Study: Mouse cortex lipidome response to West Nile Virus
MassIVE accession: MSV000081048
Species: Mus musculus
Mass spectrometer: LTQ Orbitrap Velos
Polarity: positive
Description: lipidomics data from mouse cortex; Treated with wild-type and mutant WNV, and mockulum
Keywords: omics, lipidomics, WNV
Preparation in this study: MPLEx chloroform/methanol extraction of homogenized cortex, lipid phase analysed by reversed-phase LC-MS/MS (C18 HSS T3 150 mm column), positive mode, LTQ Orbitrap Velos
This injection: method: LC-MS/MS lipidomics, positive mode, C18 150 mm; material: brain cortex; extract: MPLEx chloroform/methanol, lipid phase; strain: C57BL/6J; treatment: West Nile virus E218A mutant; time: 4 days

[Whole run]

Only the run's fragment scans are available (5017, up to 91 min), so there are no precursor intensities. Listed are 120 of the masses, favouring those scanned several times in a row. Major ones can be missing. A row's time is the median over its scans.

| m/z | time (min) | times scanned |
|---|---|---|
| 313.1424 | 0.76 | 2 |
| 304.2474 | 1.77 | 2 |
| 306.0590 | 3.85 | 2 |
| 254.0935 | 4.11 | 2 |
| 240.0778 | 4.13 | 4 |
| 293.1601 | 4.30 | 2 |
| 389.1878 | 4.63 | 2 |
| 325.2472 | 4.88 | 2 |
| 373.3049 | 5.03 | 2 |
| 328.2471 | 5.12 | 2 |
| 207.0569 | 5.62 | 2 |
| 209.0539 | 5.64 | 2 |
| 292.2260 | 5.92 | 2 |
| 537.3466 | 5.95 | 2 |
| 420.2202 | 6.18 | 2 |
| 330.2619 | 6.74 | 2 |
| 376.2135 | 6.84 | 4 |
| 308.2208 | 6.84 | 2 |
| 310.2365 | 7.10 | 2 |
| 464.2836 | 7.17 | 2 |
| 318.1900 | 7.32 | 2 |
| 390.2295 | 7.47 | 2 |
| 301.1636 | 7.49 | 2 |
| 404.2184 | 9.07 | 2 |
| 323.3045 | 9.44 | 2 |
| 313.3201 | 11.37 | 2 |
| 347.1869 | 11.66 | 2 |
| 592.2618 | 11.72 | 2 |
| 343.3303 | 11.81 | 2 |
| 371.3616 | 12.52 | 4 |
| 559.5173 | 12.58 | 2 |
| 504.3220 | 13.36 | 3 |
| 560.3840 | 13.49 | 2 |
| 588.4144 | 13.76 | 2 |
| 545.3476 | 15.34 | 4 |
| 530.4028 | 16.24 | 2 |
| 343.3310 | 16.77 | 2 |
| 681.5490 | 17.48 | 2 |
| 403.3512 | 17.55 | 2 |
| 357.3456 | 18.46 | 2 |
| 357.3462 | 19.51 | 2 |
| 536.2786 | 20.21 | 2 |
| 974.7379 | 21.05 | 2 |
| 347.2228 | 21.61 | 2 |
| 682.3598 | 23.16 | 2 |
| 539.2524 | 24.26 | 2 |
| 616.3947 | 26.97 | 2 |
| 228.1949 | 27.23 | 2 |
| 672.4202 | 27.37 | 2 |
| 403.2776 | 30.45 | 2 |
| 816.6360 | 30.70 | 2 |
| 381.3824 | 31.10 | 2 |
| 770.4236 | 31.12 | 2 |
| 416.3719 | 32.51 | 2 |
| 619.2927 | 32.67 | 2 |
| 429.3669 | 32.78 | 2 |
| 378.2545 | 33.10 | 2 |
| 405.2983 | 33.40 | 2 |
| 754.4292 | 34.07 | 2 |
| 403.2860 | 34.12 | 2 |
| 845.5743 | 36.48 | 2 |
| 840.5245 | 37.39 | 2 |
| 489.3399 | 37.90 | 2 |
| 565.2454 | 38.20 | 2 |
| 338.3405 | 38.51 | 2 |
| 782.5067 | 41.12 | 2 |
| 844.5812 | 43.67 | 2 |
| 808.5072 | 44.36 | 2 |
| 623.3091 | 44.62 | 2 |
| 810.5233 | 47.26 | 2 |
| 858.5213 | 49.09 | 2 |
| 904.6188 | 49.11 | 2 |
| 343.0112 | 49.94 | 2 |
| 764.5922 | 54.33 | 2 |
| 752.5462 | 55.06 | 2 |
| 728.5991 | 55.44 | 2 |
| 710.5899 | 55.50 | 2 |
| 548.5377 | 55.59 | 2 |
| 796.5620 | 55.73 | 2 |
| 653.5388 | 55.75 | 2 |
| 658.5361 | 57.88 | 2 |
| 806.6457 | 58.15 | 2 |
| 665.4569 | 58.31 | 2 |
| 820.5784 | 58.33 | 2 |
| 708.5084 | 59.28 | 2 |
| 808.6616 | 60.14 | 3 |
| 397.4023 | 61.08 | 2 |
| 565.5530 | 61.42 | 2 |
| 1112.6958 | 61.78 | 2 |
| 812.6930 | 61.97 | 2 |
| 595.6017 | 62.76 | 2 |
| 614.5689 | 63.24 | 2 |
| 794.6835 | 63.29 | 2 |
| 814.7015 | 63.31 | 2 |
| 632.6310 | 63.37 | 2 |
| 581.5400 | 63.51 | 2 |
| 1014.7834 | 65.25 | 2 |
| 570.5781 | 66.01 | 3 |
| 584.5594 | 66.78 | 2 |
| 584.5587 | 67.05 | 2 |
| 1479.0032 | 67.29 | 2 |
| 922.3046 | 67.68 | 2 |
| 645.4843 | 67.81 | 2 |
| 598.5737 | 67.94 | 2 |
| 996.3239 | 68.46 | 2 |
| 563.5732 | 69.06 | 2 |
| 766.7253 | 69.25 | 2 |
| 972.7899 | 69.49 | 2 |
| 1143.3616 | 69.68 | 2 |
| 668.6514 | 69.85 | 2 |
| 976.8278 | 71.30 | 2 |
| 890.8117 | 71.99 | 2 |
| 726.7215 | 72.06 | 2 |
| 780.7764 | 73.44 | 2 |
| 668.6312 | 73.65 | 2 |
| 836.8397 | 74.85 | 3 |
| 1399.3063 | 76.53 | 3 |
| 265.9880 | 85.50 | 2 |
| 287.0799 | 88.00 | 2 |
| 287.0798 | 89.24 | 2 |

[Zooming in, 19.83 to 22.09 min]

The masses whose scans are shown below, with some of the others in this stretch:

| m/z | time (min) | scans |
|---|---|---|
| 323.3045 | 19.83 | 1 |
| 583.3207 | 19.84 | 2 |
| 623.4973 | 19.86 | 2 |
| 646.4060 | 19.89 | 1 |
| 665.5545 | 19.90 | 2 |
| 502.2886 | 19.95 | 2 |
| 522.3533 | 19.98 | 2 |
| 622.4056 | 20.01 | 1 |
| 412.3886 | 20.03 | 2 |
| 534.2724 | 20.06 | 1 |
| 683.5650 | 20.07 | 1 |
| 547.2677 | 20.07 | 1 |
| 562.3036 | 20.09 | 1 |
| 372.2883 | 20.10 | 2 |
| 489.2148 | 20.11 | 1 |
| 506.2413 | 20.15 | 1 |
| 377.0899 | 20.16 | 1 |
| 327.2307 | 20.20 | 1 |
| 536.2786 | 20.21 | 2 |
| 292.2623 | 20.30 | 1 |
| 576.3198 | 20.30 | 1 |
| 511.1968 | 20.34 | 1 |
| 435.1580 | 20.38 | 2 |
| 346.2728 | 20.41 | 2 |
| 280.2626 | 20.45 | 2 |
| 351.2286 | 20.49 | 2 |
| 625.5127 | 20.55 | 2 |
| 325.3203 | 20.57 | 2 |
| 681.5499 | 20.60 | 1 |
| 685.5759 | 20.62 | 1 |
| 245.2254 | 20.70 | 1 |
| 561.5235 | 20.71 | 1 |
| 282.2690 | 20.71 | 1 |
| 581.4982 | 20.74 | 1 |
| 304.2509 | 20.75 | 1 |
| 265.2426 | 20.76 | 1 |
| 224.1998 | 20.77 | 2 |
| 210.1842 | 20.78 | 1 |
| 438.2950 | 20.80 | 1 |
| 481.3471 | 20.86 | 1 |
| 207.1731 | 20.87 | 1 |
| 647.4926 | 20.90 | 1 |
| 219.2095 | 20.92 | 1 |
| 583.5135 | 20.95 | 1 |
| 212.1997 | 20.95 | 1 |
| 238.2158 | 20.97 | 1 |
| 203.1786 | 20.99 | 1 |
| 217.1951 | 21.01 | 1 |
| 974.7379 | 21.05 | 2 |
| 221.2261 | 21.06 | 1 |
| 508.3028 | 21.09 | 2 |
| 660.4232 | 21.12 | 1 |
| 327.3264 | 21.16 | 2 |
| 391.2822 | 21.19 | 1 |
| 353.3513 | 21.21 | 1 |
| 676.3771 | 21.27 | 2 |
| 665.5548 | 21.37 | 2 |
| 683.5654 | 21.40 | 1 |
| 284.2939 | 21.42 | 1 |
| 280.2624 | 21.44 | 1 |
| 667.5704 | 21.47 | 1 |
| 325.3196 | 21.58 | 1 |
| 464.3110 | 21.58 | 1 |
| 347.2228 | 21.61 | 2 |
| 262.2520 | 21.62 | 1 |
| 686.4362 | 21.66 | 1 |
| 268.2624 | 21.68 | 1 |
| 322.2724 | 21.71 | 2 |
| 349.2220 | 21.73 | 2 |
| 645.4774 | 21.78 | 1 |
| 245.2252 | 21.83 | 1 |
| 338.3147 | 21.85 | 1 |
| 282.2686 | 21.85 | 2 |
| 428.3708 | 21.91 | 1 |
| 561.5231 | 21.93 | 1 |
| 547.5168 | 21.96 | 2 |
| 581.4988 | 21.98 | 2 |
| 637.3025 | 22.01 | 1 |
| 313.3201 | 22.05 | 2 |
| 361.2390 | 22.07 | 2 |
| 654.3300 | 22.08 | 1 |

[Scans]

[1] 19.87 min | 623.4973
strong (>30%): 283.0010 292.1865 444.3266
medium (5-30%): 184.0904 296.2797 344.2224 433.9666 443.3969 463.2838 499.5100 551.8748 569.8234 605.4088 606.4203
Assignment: Best ion formula, uncertain: C36H67N2O6+. Another ion of the same compound would help confirm this.

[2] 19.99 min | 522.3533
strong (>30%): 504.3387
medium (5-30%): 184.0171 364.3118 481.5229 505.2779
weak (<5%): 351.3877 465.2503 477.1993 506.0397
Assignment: Ion formula C26H53NO7P+; adduct and structure open. This scan alone may not settle the call.

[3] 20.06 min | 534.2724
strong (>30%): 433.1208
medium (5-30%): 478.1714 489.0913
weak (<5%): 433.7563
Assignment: Best ion formula, uncertain: C34H36N3O3+. This scan alone may not settle the call. Some main peaks are unassigned, so the spectrum may be mixed.

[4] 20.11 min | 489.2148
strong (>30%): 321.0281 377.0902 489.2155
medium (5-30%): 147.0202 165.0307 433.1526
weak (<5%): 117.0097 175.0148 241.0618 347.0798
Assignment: Mass differences fit C4H8 to 433.1526. Tentative formulas, best first: C23H39O7P2+, score 0.34.

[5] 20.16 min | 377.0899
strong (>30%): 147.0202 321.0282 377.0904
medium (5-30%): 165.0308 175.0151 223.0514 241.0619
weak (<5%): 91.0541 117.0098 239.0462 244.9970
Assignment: Likely metal adduct ion. (p = 0.66)

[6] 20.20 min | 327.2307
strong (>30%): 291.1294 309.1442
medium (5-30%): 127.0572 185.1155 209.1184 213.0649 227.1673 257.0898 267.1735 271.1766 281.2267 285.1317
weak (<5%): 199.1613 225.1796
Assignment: Best ion formula, uncertain: C22H31O2+. Some main peaks are unassigned, so the spectrum may be mixed.

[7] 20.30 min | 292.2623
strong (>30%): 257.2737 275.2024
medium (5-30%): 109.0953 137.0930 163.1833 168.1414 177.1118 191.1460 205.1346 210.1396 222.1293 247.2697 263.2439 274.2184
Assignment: Best ion formula, uncertain: C19H34NO+. Some main peaks are unassigned, so the spectrum may be mixed.

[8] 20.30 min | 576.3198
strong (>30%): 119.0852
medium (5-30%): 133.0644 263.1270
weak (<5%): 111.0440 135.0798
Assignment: Tentative formulas, best first: C24H50NO14+, score 0.50. Top candidate: [M+NH4]+ of C24H46O14. If C24H50NO14+: fragment formulas: 263.1270 C15H19O4+, 133.0644 C9H9O+, 119.0852 C9H11+.

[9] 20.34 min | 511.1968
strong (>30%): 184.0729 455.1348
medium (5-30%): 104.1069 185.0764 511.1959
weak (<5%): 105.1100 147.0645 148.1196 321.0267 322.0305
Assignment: Mass differences fit C4H8 to 455.1348. Small ions: 104.1069 C5H14NO+. Possible markers: 104.1069 (choline).

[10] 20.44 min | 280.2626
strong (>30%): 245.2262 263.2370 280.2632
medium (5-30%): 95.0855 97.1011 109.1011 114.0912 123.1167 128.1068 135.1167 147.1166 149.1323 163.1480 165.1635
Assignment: Likely formula C18H33NO ([M+H]+, ion C18H34NO+). (p = 0.88). Class: Fatty Acyls.
Peaks: 280.2632 C18H34NO+ (precursor); 263.2370 C18H31O+; 245.2262 C18H29+; 165.1635 C12H21+; 163.1480 C12H19+; 149.1323 C11H17+; 147.1166 C11H15+; 135.1167 C10H15+; 128.1068 C7H14NO+; 123.1167 C9H15+; 114.0912 C6H12NO+; 109.1011 C8H13+; 97.1011 C7H13+; 95.0855 C7H11+

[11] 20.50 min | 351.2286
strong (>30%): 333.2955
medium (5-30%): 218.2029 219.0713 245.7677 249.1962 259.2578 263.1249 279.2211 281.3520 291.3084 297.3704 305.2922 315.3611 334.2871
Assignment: Best ion formula, uncertain: C22H32NaO2+. Another ion of the same compound would help confirm this.

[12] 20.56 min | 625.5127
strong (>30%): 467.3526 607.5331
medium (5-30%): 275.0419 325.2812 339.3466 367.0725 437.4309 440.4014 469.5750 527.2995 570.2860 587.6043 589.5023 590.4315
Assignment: Ion formula C36H69N2O6+; adduct and structure open. This scan alone may not settle the call.

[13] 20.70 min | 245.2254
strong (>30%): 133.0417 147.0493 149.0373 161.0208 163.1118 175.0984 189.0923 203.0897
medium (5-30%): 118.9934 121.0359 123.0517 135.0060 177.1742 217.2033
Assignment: Ion formula C18H29+; adduct and structure open. This scan alone may not settle the call. Some main peaks are unassigned, so the spectrum may be mixed.

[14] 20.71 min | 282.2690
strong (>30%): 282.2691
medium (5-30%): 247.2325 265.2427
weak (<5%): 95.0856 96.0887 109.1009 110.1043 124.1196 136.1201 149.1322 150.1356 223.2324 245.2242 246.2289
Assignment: Mass differences fit NH3 to 265.2427, H2O + NH3 to 247.2325.

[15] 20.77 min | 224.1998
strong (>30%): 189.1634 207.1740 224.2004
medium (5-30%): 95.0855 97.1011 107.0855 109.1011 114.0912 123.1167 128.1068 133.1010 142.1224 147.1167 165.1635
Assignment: Tentatively the lipid FA 14:2 amide (C14H25NO, [M+H]+). (p = 0.72).
Peaks: 224.2004 C14H26NO+ (precursor); 207.1740 C14H23O+; 189.1634 C14H21+; 165.1635 C12H21+; 147.1167 C11H15+; 142.1224 C8H16NO+; 128.1068 C7H14NO+; 123.1167 C9H15+; 114.0912 C6H12NO+; 109.1011 C8H13+; 107.0855 C8H11+; 97.1011 C7H13+; 95.0855 C7H11+

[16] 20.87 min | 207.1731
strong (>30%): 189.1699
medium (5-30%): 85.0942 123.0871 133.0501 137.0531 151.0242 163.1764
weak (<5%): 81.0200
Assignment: Ion formula C14H23O+; adduct and structure open. This scan alone may not settle the call. Some main peaks are unassigned, so the spectrum may be mixed.

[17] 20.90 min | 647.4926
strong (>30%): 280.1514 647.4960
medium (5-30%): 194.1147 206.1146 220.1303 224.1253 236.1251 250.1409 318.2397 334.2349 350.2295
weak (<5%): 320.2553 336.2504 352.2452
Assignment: Best ion formula, uncertain: C36H68N2NaO6+. This scan alone may not settle the call. (p = 0.66).
Peaks: 647.4960 C36H68N2NaO6+ (precursor); 352.2452 C18H35NNaO4+; 350.2295 C18H33NNaO4+; 334.2349 C18H33NNaO3+; 320.2553 C18H35NNaO2+; 318.2397 C18H33NNaO2+; 280.1514 C13H23NNaO4+; 250.1409 C12H21NNaO3+; 236.1251 C11H19NNaO3+; 224.1253 C10H19NNaO3+; 220.1303 C11H19NNaO2+; 206.1146 C10H17NNaO2+; 194.1147 C9H17NNaO2+

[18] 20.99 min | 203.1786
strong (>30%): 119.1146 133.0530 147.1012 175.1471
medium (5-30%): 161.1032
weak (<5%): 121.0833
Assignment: Ion formula C15H23+; adduct and structure open. This scan alone may not settle the call. Some main peaks are unassigned, so the spectrum may be mixed.

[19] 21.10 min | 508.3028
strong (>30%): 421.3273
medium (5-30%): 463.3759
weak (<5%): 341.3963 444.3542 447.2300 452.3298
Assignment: Ion formula C24H47NO8P+; adduct and structure open. This scan alone may not settle the call. Some main peaks are unassigned, so the spectrum may be mixed.

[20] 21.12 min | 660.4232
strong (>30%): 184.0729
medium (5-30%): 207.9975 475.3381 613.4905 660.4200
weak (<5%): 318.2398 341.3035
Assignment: Probably PS O-28:3, C34H62NO9P, as [M+H]+. (p = 0.86).
Peaks: 660.4200 C34H63NO9P+ (precursor); 184.0729 C5H15NO4P+

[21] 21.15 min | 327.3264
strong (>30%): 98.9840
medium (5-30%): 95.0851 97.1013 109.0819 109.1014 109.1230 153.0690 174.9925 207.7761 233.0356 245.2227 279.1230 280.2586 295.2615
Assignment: Small ions: 109.1014 C8H13+, 97.1013 C7H13+, 95.0851 C7H11+.

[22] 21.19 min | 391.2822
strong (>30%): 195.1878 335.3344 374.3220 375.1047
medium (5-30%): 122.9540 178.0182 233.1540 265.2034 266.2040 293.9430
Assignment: Likely formula C24H38O4 ([M+H]+, ion C24H39O4+).

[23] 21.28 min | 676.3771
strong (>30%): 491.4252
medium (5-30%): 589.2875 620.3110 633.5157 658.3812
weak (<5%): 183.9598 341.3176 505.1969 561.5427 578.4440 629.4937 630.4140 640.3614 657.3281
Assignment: Tentatively the lipid PS 27:3;O (C33H58NO11P, [M+H]+). This scan alone may not settle the call. (p = 0.79).
Peaks: 640.3614 C33H55NO9P+

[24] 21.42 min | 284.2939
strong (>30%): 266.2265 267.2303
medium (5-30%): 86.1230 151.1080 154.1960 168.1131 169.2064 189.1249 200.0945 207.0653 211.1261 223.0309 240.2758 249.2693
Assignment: Best ion formula, uncertain: C18H38NO+.

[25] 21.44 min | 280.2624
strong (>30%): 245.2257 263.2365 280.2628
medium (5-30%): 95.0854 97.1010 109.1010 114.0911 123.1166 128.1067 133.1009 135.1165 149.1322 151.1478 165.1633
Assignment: Tentatively the lipid FA 18:2 amide (C18H33NO, [M+H]+). (p = 0.68).
Peaks: 280.2628 C18H34NO+ (precursor); 263.2365 C18H31O+; 245.2257 C18H29+; 165.1633 C12H21+; 151.1478 C11H19+; 149.1322 C11H17+; 135.1165 C10H15+; 133.1009 C10H13+; 128.1067 C7H14NO+; 123.1166 C9H15+; 114.0911 C6H12NO+; 109.1010 C8H13+; 97.1010 C7H13+; 95.0854 C7H11+

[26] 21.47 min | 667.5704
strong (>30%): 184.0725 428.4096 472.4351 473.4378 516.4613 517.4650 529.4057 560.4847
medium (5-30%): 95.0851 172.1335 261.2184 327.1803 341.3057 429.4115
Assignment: Small ions: 172.1335 C9H18NO2+, 95.0851 C7H11+.

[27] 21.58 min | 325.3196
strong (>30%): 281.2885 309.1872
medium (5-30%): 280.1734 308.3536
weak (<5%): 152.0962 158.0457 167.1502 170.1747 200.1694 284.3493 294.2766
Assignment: Best ion formula, uncertain: C20H41N2O+. This scan alone may not settle the call. Some main peaks are unassigned, so the spectrum may be mixed.

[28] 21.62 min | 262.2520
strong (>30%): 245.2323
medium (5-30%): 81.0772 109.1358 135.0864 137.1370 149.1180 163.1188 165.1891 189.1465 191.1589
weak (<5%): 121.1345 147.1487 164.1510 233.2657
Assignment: Ion formula C18H32N+; adduct and structure open. Another ion of the same compound would help confirm this. Some main peaks are unassigned, so the spectrum may be mixed.

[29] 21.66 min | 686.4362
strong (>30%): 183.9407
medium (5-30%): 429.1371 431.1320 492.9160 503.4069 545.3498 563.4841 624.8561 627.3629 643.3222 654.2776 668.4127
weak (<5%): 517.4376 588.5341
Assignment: Tentative formulas, best first: C36H65NO9P+, score 0.18.

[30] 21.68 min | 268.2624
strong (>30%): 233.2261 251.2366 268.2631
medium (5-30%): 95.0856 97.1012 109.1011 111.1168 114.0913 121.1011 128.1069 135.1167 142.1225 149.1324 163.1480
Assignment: Tentatively the lipid FA 17:1 amide (C17H33NO, [M+H]+). (p = 0.60).
Peaks: 268.2631 C17H34NO+ (precursor); 251.2366 C17H31O+; 233.2261 C17H29+; 142.1225 C8H16NO+; 135.1167 C10H15+; 128.1069 C7H14NO+; 121.1011 C9H13+; 114.0913 C6H12NO+; 111.1168 C8H15+; 109.1011 C8H13+; 97.1012 C7H13+; 95.0856 C7H11+

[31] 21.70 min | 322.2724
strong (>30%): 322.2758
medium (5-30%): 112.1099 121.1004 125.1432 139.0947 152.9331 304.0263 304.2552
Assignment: Ion formula C20H36NO2+; adduct and structure open.

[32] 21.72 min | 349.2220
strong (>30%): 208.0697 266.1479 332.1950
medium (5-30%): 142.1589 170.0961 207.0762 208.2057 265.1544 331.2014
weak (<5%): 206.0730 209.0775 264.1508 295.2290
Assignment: Small ions: 170.0961 C12H12N+, 142.1589 C9H20N+.

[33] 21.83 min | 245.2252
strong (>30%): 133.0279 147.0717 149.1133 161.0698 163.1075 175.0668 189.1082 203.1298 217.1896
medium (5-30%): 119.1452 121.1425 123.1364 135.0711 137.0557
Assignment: Ion formula C18H29+; adduct and structure open. This scan alone may not settle the call. Some main peaks are unassigned, so the spectrum may be mixed.

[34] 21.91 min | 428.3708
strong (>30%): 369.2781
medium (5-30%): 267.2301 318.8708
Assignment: Best ion formula, uncertain: C25H50NO4+. This scan alone may not settle the call.

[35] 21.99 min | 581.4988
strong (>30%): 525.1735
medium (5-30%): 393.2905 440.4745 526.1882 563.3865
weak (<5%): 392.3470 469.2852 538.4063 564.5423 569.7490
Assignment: Best ion formula, uncertain: C36H66N2NaO2+. Another ion of the same compound would help confirm this. Some main peaks are unassigned, so the spectrum may be mixed.

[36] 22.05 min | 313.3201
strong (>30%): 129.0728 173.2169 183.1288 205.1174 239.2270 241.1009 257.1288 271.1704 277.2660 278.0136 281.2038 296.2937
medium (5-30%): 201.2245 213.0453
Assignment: Best ion formula, uncertain: C19H41N2O+.

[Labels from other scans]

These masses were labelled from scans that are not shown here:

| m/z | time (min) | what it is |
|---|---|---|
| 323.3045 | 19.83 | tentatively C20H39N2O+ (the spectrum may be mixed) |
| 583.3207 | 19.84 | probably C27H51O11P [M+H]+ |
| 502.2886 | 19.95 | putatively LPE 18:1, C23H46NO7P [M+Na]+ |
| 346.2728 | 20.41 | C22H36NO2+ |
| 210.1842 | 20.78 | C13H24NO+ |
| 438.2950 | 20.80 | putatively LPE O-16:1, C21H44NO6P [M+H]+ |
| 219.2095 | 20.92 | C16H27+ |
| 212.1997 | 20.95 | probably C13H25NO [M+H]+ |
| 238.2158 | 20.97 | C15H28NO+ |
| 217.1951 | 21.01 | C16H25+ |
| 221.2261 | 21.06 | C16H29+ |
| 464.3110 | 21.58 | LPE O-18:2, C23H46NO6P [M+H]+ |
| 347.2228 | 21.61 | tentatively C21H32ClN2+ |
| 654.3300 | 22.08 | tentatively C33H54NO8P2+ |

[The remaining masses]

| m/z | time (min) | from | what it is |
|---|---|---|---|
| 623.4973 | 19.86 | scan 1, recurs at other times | tentatively C36H67N2O6+ (perhaps background, or a peak's tail) |
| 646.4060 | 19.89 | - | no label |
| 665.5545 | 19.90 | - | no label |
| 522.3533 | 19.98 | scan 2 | probably C26H53NO7P+ |
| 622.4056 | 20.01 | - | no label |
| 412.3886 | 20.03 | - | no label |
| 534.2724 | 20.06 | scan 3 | tentatively C34H36N3O3+ (the spectrum may be mixed) |
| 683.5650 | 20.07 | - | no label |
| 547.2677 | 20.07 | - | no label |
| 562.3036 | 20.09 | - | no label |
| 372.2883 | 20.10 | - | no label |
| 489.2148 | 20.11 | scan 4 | no label |
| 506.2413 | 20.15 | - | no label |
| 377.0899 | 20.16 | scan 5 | probably a metal adduct ion |
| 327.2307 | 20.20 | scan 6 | tentatively C22H31O2+ (the spectrum may be mixed) |
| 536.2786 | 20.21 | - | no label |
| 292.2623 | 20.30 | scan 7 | tentatively C19H34NO+ (the spectrum may be mixed) |
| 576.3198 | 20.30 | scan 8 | no label |
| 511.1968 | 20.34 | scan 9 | no label |
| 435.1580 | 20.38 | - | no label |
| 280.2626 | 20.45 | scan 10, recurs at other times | probably C18H33NO [M+H]+ (perhaps background, or a peak's tail) |
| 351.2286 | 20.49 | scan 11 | tentatively C22H32NaO2+ |
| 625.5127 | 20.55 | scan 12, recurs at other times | probably C36H69N2O6+ (perhaps background, or a peak's tail) |
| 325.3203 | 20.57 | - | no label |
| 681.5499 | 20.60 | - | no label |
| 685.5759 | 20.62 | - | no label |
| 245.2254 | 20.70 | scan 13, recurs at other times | probably C18H29+ (the spectrum may be mixed) (perhaps background, or a peak's tail) |
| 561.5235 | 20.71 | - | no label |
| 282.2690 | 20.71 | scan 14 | no label |
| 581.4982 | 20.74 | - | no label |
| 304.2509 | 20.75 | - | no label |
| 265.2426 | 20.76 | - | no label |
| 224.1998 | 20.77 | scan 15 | tentatively FA 14:2 amide, C14H25NO [M+H]+ |
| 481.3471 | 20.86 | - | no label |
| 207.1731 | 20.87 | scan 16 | probably C14H23O+ (the spectrum may be mixed) |
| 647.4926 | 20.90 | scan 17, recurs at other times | tentatively C36H68N2NaO6+ (perhaps background, or a peak's tail) |
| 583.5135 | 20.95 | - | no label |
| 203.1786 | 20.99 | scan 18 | probably C15H23+ (the spectrum may be mixed) |
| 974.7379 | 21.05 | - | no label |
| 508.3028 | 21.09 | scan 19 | probably C24H47NO8P+ (the spectrum may be mixed) |
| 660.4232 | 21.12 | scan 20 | likely PS O-28:3, C34H62NO9P [M+H]+ |
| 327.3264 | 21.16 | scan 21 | no label |
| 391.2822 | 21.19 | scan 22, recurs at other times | probably C24H38O4 [M+H]+ (perhaps background, or a peak's tail) |
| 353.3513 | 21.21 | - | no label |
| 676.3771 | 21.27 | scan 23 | tentatively PS 27:3;O, C33H58NO11P [M+H]+ |
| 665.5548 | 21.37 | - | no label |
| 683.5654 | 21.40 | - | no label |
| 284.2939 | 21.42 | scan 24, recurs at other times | tentatively C18H38NO+ (perhaps background, or a peak's tail) |
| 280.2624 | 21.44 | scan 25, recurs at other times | tentatively FA 18:2 amide, C18H33NO [M+H]+ (perhaps background, or a peak's tail) |
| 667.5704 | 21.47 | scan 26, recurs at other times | no label (perhaps background, or a peak's tail) |
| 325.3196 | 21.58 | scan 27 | tentatively C20H41N2O+ (the spectrum may be mixed) |
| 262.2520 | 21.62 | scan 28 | probably C18H32N+ (the spectrum may be mixed) |
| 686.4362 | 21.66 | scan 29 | no label |
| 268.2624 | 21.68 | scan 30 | tentatively FA 17:1 amide, C17H33NO [M+H]+, usually a lab contaminant |
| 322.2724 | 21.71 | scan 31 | probably C20H36NO2+ |
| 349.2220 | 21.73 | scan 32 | no label |
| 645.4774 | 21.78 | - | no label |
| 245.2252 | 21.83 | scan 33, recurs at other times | probably C18H29+ (the spectrum may be mixed) (perhaps background, or a peak's tail) |
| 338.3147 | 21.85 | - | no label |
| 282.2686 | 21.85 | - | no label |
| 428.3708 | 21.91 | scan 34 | tentatively C25H50NO4+ |
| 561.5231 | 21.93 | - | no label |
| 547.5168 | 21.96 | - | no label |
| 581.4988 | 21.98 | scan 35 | tentatively C36H66N2NaO2+ (the spectrum may be mixed) |
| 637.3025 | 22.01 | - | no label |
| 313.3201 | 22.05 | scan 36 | tentatively C19H41N2O+ |
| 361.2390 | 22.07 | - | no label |